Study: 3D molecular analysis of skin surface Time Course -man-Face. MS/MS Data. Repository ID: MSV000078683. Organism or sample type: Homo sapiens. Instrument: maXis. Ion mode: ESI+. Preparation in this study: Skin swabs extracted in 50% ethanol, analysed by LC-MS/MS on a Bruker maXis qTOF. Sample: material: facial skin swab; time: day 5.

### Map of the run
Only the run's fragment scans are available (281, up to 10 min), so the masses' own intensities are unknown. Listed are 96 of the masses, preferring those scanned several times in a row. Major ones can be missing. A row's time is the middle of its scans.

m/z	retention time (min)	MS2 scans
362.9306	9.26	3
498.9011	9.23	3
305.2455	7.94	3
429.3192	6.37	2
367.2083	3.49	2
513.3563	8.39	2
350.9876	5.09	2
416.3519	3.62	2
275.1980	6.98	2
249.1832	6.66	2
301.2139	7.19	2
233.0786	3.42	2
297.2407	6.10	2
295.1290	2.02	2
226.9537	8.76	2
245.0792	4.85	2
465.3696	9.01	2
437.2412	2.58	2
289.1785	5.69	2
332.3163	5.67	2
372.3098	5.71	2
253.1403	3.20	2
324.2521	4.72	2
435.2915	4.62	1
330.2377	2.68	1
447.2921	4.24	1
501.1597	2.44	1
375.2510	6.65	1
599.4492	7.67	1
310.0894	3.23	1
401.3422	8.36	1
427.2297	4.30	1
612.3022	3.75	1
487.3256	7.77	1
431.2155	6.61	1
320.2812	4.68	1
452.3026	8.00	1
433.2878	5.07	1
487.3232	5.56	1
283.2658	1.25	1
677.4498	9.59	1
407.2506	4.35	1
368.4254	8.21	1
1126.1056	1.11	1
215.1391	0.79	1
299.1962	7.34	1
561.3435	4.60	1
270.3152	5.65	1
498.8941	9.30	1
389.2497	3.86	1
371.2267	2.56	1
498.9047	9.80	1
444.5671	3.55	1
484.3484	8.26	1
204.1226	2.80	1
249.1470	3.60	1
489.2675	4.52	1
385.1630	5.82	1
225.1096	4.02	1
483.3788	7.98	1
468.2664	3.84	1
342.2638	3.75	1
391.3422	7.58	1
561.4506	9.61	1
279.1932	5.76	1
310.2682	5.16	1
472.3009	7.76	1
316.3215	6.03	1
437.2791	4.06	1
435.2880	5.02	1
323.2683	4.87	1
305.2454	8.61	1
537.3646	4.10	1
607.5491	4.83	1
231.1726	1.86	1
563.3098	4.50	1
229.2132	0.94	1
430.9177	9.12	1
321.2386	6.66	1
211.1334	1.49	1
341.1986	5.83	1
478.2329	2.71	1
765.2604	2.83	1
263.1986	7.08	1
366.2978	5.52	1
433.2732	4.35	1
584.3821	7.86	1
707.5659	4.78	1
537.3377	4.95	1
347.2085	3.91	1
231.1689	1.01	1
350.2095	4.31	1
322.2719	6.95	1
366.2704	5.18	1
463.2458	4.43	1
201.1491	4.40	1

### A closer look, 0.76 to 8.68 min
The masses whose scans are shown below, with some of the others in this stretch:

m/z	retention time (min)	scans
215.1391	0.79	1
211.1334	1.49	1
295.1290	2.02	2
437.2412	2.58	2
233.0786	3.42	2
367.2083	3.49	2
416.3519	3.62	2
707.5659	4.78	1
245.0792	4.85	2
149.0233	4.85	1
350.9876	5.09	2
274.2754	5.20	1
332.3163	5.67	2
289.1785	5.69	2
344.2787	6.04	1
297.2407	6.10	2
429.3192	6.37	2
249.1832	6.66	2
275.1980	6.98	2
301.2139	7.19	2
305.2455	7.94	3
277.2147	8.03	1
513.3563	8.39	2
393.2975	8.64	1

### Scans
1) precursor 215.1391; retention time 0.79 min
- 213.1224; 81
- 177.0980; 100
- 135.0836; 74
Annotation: Tentative composition C10H19N2O3+. Some main peaks are unassigned, so the spectrum may be mixed.

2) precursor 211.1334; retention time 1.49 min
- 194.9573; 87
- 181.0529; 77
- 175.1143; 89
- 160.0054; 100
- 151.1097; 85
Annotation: Tentative composition C12H19O3+. Some main peaks are unassigned, so the spectrum may be mixed.

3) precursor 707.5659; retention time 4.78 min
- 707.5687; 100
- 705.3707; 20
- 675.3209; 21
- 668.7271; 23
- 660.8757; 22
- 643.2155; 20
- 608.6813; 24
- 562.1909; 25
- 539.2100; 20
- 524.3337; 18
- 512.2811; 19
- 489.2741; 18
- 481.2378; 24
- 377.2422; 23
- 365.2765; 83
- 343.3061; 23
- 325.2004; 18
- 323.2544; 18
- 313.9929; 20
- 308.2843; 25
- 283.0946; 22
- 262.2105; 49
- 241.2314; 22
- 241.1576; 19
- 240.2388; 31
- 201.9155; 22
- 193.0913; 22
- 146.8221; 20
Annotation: Tentative composition C38H76N4NaO6+. This ion alone may not settle the call.

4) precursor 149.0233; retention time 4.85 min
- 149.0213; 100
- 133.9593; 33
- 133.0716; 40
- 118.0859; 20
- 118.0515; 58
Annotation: Reads as inorganic or metal-containing ion. This scan alone may not settle the call. Confidence 0.71.

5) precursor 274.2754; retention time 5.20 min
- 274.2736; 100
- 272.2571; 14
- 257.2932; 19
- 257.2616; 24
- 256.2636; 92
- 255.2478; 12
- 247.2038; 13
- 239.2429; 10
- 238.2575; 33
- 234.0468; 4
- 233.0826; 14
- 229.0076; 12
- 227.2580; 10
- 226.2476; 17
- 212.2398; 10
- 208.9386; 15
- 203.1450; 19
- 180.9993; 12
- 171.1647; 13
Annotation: Tentative composition C16H36NO2+.

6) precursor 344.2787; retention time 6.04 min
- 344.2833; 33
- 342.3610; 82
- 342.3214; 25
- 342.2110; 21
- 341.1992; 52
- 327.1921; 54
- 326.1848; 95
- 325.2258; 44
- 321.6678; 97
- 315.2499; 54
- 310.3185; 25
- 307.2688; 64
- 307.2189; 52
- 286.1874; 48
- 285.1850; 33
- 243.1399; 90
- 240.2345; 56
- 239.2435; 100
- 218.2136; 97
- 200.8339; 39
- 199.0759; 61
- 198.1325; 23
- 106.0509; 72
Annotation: Tentative composition C19H38NO4+. This scan alone may not settle the call.

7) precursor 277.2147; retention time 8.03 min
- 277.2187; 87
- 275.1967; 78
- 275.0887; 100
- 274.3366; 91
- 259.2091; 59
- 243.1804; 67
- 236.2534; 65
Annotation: Tentative composition C16H30NaO2+. This ion alone may not settle the call.

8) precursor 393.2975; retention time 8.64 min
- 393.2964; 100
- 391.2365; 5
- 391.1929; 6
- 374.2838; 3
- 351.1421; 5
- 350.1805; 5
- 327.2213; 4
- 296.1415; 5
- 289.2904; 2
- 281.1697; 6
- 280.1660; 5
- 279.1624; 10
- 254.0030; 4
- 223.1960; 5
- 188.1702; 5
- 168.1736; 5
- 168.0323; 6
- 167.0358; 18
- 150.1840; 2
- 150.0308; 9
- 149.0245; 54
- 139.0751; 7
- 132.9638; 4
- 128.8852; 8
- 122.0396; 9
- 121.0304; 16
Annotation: Tentative composition C22H42NaO4+. This spectrum alone may not be enough to confirm it.

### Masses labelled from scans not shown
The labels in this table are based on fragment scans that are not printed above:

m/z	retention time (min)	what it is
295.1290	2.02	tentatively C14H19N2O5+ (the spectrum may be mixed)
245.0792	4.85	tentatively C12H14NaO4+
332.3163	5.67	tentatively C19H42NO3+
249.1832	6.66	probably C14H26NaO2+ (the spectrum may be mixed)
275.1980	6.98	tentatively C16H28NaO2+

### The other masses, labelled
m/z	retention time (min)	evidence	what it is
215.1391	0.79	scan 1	tentatively C10H19N2O3+ (the spectrum may be mixed)
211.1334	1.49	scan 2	tentatively C12H19O3+ (the spectrum may be mixed)
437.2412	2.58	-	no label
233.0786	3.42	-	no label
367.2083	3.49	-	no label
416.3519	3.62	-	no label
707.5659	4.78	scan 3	tentatively C38H76N4NaO6+
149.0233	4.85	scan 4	probably an inorganic or metal-containing ion
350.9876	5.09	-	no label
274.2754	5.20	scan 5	tentatively C16H36NO2+
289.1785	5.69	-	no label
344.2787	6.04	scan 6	tentatively C19H38NO4+
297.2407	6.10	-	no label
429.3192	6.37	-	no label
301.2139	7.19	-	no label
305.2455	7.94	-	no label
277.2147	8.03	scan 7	tentatively C16H30NaO2+
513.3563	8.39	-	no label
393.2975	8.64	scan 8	tentatively C22H42NaO4+